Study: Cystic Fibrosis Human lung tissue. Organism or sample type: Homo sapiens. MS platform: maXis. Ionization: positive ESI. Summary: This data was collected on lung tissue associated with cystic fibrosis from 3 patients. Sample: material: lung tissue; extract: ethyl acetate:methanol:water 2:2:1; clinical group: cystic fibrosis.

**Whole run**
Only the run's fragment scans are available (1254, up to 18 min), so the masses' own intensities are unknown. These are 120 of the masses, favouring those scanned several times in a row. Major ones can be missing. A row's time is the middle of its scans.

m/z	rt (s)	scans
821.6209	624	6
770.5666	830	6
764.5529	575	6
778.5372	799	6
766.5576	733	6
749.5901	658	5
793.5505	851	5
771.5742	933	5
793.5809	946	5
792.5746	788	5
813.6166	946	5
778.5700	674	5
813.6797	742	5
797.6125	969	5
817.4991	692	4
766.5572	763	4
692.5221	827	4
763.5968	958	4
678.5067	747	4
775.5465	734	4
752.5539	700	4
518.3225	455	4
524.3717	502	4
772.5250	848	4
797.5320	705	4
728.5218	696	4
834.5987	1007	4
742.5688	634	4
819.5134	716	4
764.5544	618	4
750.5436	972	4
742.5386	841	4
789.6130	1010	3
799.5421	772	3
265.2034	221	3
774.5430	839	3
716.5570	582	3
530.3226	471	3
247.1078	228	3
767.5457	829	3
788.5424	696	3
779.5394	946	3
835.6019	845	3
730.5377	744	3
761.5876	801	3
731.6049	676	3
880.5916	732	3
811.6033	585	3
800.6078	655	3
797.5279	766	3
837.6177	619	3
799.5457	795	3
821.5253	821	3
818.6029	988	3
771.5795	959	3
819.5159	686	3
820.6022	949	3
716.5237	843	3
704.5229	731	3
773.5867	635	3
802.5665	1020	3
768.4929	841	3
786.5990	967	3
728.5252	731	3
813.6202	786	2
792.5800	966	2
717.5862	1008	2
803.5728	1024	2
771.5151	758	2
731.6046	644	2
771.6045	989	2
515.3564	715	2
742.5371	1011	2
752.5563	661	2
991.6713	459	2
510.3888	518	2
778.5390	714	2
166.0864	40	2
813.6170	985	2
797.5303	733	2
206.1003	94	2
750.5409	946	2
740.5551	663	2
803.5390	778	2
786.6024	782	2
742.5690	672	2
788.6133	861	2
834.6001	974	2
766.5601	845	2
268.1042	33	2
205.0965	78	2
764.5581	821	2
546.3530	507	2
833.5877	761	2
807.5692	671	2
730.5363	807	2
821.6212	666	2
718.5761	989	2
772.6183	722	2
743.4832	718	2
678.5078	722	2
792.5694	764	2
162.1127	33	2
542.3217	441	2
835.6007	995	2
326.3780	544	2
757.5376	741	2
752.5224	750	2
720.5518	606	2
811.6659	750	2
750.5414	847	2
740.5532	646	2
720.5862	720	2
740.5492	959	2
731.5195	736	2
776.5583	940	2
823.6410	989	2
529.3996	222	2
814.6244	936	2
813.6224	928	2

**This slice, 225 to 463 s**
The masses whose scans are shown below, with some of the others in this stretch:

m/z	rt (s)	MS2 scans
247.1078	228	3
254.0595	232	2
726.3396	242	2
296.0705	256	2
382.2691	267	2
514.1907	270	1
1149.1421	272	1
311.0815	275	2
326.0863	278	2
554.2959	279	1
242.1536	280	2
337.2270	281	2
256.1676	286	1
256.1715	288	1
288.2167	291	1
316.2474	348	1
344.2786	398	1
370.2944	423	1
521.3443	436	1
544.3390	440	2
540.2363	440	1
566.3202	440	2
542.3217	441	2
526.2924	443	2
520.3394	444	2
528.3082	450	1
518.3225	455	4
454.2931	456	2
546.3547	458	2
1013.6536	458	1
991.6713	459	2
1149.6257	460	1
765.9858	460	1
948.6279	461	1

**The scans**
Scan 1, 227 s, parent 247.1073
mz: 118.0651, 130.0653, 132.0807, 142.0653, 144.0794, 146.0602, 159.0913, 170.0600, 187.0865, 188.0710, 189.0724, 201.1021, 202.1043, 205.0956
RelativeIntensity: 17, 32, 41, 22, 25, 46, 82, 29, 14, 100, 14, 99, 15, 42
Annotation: C13H14N2O3, seen as [M+H]+. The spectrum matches N-Acetyltryptophan, CC(=O)NC(Cc1c[nH]c2ccccc12)C(=O)O (MSI level 2).
Peak assignments:
205.0956 C11H13N2O2+
201.1021 C12H13N2O+
188.0710 C11H10NO2+
187.0865 C11H11N2O+
170.0600 C11H8NO+
159.0913 C10H11N2+ tryptophan immonium
146.0602 C9H8NO+
144.0794 C10H10N+
142.0653 C10H8N+
132.0807 C9H10N+
130.0653 C9H8N+ indolylmethyl (quinolinium)
118.0651 C8H8N+

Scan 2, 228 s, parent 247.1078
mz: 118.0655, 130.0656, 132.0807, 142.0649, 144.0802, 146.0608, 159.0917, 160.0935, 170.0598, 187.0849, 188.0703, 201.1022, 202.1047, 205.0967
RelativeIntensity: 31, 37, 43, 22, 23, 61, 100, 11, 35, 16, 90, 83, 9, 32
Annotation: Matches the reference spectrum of N-Acetyltryptophan. Formula C13H14N2O3, ion [M+H]+, structure CC(=O)NC(Cc1c[nH]c2ccccc12)C(=O)O. No standard was run, so an isomer is possible.
Peak assignments:
205.0967 C11H13N2O2+
201.1022 C12H13N2O+
188.0703 C11H10NO2+
187.0849 C11H11N2O+
170.0598 C11H8NO+
159.0917 C10H11N2+ tryptophan immonium
146.0608 C9H8NO+
144.0802 C10H10N+
142.0649 C10H8N+
132.0807 C9H10N+
130.0656 C9H8N+ indolylmethyl (quinolinium)
118.0655 C8H8N+

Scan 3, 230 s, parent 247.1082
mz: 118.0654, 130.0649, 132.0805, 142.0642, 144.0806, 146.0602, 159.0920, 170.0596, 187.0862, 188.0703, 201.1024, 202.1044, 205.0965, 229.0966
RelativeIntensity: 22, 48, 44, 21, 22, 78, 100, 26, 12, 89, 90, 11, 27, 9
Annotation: Level 2: N-Acetyltryptophan | C13H14N2O3 | [M+H]+ | c1[nH]c2ccccc2c1CC(NC(C)=O)C(=O)O.
Peak assignments:
229.0966 C13H13N2O2+
205.0965 C11H13N2O2+
201.1024 C12H13N2O+
188.0703 C11H10NO2+
187.0862 C11H11N2O+
170.0596 C11H8NO+
159.0920 C10H11N2+ tryptophan immonium
146.0602 C9H8NO+
144.0806 C10H10N+
142.0642 C10H8N+
132.0805 C9H10N+
130.0649 C9H8N+ indolylmethyl (quinolinium)
118.0654 C8H8N+

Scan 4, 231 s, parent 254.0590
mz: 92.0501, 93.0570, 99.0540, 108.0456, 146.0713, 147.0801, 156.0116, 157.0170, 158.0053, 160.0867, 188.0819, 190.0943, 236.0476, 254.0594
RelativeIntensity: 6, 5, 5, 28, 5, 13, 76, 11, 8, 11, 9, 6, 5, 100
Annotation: Ion C10H12N3O3S+, likely [M+H]+ of C10H11N3O3S; structure open. Class: Benzene and substituted derivatives.
Peak assignments:
254.0594 precursor
236.0476 C10H10N3O2S+
188.0819 C10H10N3O+
160.0867 C9H10N3+
156.0116 C6H6NO2S+
146.0713 C8H8N3+
108.0456 C6H6NO+
99.0540 C4H7N2O+
92.0501 C6H6N+

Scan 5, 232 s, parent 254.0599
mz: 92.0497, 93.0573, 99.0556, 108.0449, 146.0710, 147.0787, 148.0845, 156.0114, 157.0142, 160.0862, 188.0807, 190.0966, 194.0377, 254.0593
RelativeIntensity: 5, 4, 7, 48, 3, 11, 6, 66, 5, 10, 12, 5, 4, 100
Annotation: Ion C10H12N3O3S+, likely [M+H]+ of C10H11N3O3S; structure open.
Peak assignments:
254.0593 precursor
194.0377 C8H8N3OS+
190.0966 C10H12N3O+
188.0807 C10H10N3O+
160.0862 C9H10N3+
156.0114 C6H6NO2S+
146.0710 C8H8N3+
108.0449 C6H6NO+
99.0556 C4H7N2O+
92.0497 C6H6N+

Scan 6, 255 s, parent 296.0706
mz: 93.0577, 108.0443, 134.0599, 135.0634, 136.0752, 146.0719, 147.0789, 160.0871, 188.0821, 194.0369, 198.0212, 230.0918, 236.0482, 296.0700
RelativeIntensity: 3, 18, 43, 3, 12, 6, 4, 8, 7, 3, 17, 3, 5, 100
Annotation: [M+H]+ of Acetyl-sulfamethoxazole (C12H13N3O4S); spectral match. CC(=O)Nc1ccc(S(=O)(=O)Nc2cc(C)on2)cc1.
Peak assignments:
296.0700 precursor
236.0482 C10H10N3O2S+
230.0918 C12H12N3O2+
198.0212 C8H8NO3S+
188.0821 C10H10N3O+
160.0871 C9H10N3+
146.0719 C8H8N3+
136.0752 C8H10NO+
134.0599 C8H8NO+
108.0443 C6H6NO+

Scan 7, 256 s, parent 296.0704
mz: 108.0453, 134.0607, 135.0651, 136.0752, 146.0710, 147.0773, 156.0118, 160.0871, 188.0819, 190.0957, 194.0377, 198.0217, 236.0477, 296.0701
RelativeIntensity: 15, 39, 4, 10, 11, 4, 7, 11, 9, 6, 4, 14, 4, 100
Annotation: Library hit: Acetyl-sulfamethoxazole; C12H13N3O4S; [M+H]+; CC(=O)Nc1ccc(S(=O)(=O)Nc2cc(C)on2)cc1. No standard was run, so an isomer is possible.
Peak assignments:
296.0701 precursor
236.0477 C10H10N3O2S+
198.0217 C8H8NO3S+
194.0377 C8H8N3OS+
190.0957 C10H12N3O+
188.0819 C10H10N3O+
160.0871 C9H10N3+
156.0118 C6H6NO2S+
146.0710 C8H8N3+
136.0752 C8H10NO+
134.0607 C8H8NO+
108.0453 C6H6NO+

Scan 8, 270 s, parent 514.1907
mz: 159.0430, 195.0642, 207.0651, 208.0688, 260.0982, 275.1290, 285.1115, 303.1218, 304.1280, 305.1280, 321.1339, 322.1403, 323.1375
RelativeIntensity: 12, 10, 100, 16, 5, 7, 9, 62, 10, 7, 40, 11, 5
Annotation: [M+NH4]+ of C23H28O12; probably mycophenolic acid acyl glucuronide, COc1c(C)c2c(c(O)c1CC=C(C)CCC(=O)OC1OC(C(=O)O)C(O)C(O)C1O)C(=O)OC2 or a near isomer.
Peak assignments:
321.1339 C17H21O6+
303.1218 C17H19O5+
285.1115 C17H17O4+
275.1290 C16H19O4+
260.0982 C7H18NO9+
207.0651 C11H11O4+
195.0642 C10H11O4+
159.0430 C10H7O2+

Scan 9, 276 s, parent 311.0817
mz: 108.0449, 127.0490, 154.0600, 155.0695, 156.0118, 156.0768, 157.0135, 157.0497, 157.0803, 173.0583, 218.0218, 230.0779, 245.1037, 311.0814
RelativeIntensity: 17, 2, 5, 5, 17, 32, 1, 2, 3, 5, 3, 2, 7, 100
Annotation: Ion formula C12H15N4O4S+; adduct and structure open.
Peak assignments:
311.0814 precursor
245.1037 C12H13N4O2+
156.0768 C6H10N3O2+
156.0118 C6H6NO2S+
155.0695 C8H11O3+
154.0600 C6H8N3O2+
127.0490 C5H7N2O2+
108.0449 C6H6NO+

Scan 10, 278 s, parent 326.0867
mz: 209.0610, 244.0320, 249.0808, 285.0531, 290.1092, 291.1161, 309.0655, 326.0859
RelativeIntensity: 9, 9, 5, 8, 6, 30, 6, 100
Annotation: Neutral formula C18H13ClFN3 ([M+H]+); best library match Midazolam, SMILES Cc1ncc2n1-c1ccc(Cl)cc1C(c1ccccc1F)=NC2.
Peak assignments:
326.0859 precursor
290.1092 C18H13FN3+
249.0808 C16H10FN2+
244.0320 C14H8ClFN+

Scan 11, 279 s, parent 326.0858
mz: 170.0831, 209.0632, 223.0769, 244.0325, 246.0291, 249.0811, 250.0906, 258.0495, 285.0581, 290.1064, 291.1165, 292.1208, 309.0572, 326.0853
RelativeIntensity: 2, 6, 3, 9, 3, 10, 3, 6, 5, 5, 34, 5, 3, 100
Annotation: [M+H]+, C18H13ClFN3, Cc1ncc2n1-c1ccc(Cl)cc1C(c1ccccc1F)=NC2, Midazolam [level 2].
Peak assignments:
326.0853 precursor
309.0572 C18H11ClFN2+
290.1064 C18H13FN3+
285.0581 C16H11ClFN2+
258.0495 C15H10ClFN+
249.0811 C16H10FN2+
244.0325 C14H8ClFN+

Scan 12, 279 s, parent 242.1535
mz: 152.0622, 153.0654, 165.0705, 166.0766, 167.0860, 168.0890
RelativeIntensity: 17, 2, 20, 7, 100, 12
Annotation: Ion formula C16H20NO+; adduct and structure open.
Peak assignments:
167.0860 C13H11+
165.0705 C13H9+

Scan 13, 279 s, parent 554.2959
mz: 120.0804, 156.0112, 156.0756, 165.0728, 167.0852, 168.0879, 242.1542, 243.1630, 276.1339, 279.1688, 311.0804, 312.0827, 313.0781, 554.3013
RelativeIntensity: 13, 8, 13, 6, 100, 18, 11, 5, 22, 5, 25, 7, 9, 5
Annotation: Tentative composition C29H40N5O6+. This spectrum alone may not be enough to confirm it.
Peak assignments:
554.3013 precursor
311.0804 C15H11N4O4+
276.1339 C14H18N3O3+
243.1630 C14H19N4+
242.1542 C16H20NO+
167.0852 C13H11+
156.0756 C6H10N3O2+
120.0804 C8H10N+
Chance of each structure for C29H39N5O6 [M+H]+:
CC(C)CC(NC(=O)C(CCC(N)=O)NC(=O)C(N)Cc1ccccc1)C(=O)NC(Cc1ccccc1)C(=O)O (in silico) 0.08
CCC(C)C(NC(=O)C(CCC(N)=O)NC(=O)C(N)Cc1ccccc1)C(=O)NC(Cc1ccccc1)C(=O)O (in silico) 0.03
not listed 0.89

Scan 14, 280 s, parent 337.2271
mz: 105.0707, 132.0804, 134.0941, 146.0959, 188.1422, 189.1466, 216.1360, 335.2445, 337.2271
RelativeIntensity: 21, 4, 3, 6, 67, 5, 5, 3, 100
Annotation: Level 2: C22H28N2O | [M+H]+ | CCC(=O)N(c1ccccc1)C1CCN(CCc2ccccc2)CC1.
Peak assignments:
337.2271 precursor
216.1360 C14H18NO+
188.1422 C13H18N+
146.0959 C10H12N+
132.0804 C9H10N+
105.0707 C8H9+

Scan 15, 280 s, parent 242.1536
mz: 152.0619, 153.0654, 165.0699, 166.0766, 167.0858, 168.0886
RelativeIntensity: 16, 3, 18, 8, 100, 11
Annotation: Ion formula C16H20NO+; adduct and structure open. Class: Benzene and substituted derivatives.
Peak assignments:
167.0858 C13H11+
165.0699 C13H9+

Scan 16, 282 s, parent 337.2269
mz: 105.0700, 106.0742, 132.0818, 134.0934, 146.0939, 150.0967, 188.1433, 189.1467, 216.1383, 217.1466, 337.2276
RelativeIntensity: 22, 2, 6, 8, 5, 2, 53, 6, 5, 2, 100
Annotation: C22H28N2O, [M+H]+, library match (level 2). SMILES CCC(=O)N(c1ccccc1)C1CCN(CCc2ccccc2)CC1.
Peak assignments:
337.2276 precursor
216.1383 C14H18NO+
188.1433 C13H18N+
132.0818 C9H10N+
105.0700 C8H9+

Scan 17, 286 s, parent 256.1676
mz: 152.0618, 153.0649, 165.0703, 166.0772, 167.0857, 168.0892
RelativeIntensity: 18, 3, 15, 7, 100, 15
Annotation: Ion formula C17H22NO+; adduct and structure open. Class: Benzene and substituted derivatives.
Peak assignments:
167.0857 C13H11+

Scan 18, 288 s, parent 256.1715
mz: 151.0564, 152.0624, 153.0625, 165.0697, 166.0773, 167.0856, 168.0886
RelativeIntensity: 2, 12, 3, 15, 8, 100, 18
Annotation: Ion formula C17H22NO+; adduct and structure open.
Peak assignments:
167.0856 C13H11+

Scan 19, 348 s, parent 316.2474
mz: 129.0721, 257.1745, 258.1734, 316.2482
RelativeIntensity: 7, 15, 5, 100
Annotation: Tentative composition C17H34NO4+.
Peak assignments:
316.2482 precursor
257.1745 C14H25O4+

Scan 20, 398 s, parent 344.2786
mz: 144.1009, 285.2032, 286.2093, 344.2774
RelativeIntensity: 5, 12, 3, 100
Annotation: Ion formula C19H38NO4+; adduct and structure open.
Peak assignments:
344.2774 precursor
285.2032 C16H29O4+
144.1009 C7H14NO2+

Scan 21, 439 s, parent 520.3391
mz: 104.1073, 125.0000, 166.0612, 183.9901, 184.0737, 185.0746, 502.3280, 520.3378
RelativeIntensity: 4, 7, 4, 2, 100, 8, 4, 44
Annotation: LPC 18:2, C26H50NO7P, [M+H]+; lysophosphatidylcholine by its class-specific fragments. The chain is known only by its carbons and double bonds.

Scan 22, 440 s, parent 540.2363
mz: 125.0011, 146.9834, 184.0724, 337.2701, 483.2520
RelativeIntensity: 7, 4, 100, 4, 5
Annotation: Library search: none. Tentative formulas, best first: C24H40NNaO9P+ 0.25.

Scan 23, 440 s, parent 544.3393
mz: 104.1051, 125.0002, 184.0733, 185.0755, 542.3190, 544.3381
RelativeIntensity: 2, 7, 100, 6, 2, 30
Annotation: Tentatively the lipid LPC 20:4 (C28H50NO7P, [M+H]+).

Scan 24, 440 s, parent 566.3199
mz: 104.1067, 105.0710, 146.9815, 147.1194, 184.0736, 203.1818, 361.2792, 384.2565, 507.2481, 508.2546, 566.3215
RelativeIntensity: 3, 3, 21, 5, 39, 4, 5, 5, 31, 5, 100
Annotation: Appears at about the same time as scan 23, and the two masses fit one molecule, C28H50NO7P, as [M+H]+ there and [M+Na]+ here. That would make the ion C28H50NNaO7P+.
Peak assignments:
566.3215 precursor
507.2481 C25H41NaO7P+
105.0710 C8H9+
104.1067 C5H14NO+

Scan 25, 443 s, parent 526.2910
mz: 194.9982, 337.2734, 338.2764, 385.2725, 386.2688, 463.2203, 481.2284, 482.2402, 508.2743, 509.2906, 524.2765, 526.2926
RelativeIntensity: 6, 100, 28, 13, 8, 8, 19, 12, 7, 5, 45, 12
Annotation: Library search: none. Tentative formulas, best first: C25H46NNaO7P+ 0.49. Losses from the precursor: C2H8NO4P to 385.2725.

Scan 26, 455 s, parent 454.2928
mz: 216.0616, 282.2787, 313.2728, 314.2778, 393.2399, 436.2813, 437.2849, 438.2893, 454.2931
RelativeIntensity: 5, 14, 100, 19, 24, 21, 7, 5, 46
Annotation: Level 3: LPE 16:0 | C21H44NO7P | [M+H]+. Branching and the place of the chain on the backbone are not determined.
Peak assignments:
454.2931 precursor
436.2813 C21H43NO6P+
393.2399 C19H38O6P+
313.2728 C19H37O3+
282.2787 C18H36NO+
216.0616 C5H15NO6P+

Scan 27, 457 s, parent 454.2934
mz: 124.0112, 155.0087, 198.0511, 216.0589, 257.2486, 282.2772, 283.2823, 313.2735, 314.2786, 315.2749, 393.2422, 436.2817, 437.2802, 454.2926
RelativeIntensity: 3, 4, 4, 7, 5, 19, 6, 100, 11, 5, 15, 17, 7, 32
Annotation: [M+H]+ of LPE 16:0, C21H44NO7P (rule-based lipid annotation).
Peak assignments:
454.2926 precursor
436.2817 C21H43NO6P+
393.2422 C19H38O6P+
313.2735 C19H37O3+
282.2772 C18H36NO+
257.2486 C16H33O2+

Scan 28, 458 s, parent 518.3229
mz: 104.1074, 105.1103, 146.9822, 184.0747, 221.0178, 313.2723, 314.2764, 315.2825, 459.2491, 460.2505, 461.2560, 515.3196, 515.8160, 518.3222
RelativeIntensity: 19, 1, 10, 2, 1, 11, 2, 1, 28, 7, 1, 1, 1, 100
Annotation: Level 3: C24H50NO7P | [M+Na]+ | LPC 16:0 or isomer.
Peak assignments:
459.2491 C21H41NaO7P+
313.2723 C19H37O3+
104.1074 C5H14NO+

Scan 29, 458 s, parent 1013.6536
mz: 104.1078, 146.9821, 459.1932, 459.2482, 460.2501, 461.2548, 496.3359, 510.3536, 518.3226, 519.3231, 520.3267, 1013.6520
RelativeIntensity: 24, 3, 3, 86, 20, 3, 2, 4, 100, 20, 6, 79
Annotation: Appears at about the same time as scan 28, and together they fit one molecule, C24H50NO7P, as [M+Na]+ there and [2M+Na]+ here. The ion is then C48H100N2NaO14P2+.
Peak assignments:
1013.6520 precursor
104.1078 C5H14NO+

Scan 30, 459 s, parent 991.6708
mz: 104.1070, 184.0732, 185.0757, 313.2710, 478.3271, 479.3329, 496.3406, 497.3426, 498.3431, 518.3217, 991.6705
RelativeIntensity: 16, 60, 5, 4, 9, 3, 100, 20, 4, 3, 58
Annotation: Elutes with scan 28, and together they fit one molecule, C24H50NO7P, as [M+Na]+ there and [2M+H]+ here. That would make the ion C48H101N2O14P2+.
Peak assignments:
991.6705 precursor
104.1070 C5H14NO+

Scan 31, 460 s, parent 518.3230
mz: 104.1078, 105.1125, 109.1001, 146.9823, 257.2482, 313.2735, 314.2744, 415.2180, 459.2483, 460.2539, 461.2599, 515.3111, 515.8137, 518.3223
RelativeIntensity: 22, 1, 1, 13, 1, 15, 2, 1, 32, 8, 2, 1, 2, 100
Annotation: C24H50NO7P, [M+Na]+: LPC 16:0 or an isomer (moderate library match).
Peak assignments:
459.2483 C21H41NaO7P+
415.2180 C19H37NaO6P+
313.2735 C19H37O3+
104.1078 C5H14NO+

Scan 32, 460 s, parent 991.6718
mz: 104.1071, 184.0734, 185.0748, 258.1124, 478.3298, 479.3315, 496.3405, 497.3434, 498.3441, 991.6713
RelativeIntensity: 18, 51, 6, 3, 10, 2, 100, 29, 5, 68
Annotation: Comes out with scan 28, and together they fit one molecule, C24H50NO7P, as [M+Na]+ there and [2M+H]+ here. So this ion is probably C48H101N2O14P2+.
Peak assignments:
991.6713 precursor
104.1071 C5H14NO+

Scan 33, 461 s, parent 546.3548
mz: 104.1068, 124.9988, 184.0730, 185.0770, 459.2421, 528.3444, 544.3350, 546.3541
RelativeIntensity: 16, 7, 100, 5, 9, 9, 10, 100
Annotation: [M+H]+ of LPC 20:3, C28H52NO7P (rule-based lipid annotation). Double-bond position and branching are not determined.
Peak assignments:
546.3541 precursor
528.3444 C28H51NO6P+
104.1068 C5H14NO+

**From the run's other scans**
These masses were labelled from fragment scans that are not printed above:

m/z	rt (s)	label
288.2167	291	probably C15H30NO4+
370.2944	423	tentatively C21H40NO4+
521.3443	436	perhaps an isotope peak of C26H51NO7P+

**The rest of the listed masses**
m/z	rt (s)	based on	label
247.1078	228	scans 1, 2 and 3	putatively N-Acetyltryptophan, C13H14N2O3 [M+H]+
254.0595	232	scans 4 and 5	probably C10H11N3O3S [M+H]+
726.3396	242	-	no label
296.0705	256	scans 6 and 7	putatively Acetyl-sulfamethoxazole, C12H13N3O4S [M+H]+
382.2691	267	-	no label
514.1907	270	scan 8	likely mycophenolic acid acyl glucuronide or an isomer, C23H28O12 [M+NH4]+
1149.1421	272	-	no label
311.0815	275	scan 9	C12H15N4O4S+
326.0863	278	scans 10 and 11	putatively Midazolam, C18H13ClFN3 [M+H]+
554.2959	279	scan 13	tentatively C29H40N5O6+
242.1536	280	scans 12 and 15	C16H20NO+
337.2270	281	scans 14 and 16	putatively CCC(=O)N(c1ccccc1)C1CCN(CCc2ccccc2)CC1, C22H28N2O [M+H]+
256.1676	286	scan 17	C17H22NO+
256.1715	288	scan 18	C17H22NO+
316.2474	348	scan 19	tentatively C17H34NO4+
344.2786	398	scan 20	C19H38NO4+
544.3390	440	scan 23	tentatively LPC 20:4, C28H50NO7P [M+H]+
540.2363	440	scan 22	no label
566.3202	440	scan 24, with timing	probably [M+Na]+ of the molecule that gives 544.3390 (tentatively LPC 20:4)
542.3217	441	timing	probably [M+Na]+ of the molecule that gives 520.3394 (LPC 18:2)
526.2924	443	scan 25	no label
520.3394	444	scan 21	LPC 18:2, C26H50NO7P [M+H]+
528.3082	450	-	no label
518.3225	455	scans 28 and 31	tentatively LPC 16:0 or an isomer, C24H50NO7P [M+Na]+
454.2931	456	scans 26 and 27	LPE 16:0, C21H44NO7P [M+H]+
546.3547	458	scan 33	LPC 20:3, C28H52NO7P [M+H]+
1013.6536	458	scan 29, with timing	probably [2M+Na]+ of the molecule that gives 518.3225 (tentatively LPC 16:0 or an isomer)
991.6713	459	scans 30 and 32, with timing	probably [2M+H]+ of the molecule that gives 518.3225 (tentatively LPC 16:0 or an isomer)
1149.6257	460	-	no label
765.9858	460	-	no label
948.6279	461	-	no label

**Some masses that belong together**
- At 440 s, 2 masses probably come from one molecule, tentatively LPC 20:4 (C28H50NO7P): 544.3390 [M+H]+ and 566.3202 [M+Na]+.
- At 444 s, 2 masses probably come from one molecule, LPC 18:2 (C26H50NO7P): 520.3394 [M+H]+ and 542.3217 [M+Na]+.
- At 455 s, 3 masses probably come from one molecule, tentatively LPC 16:0 or an isomer (C24H50NO7P): 518.3225 [M+Na]+, 991.6713 [2M+H]+ and 1013.6536 [2M+Na]+.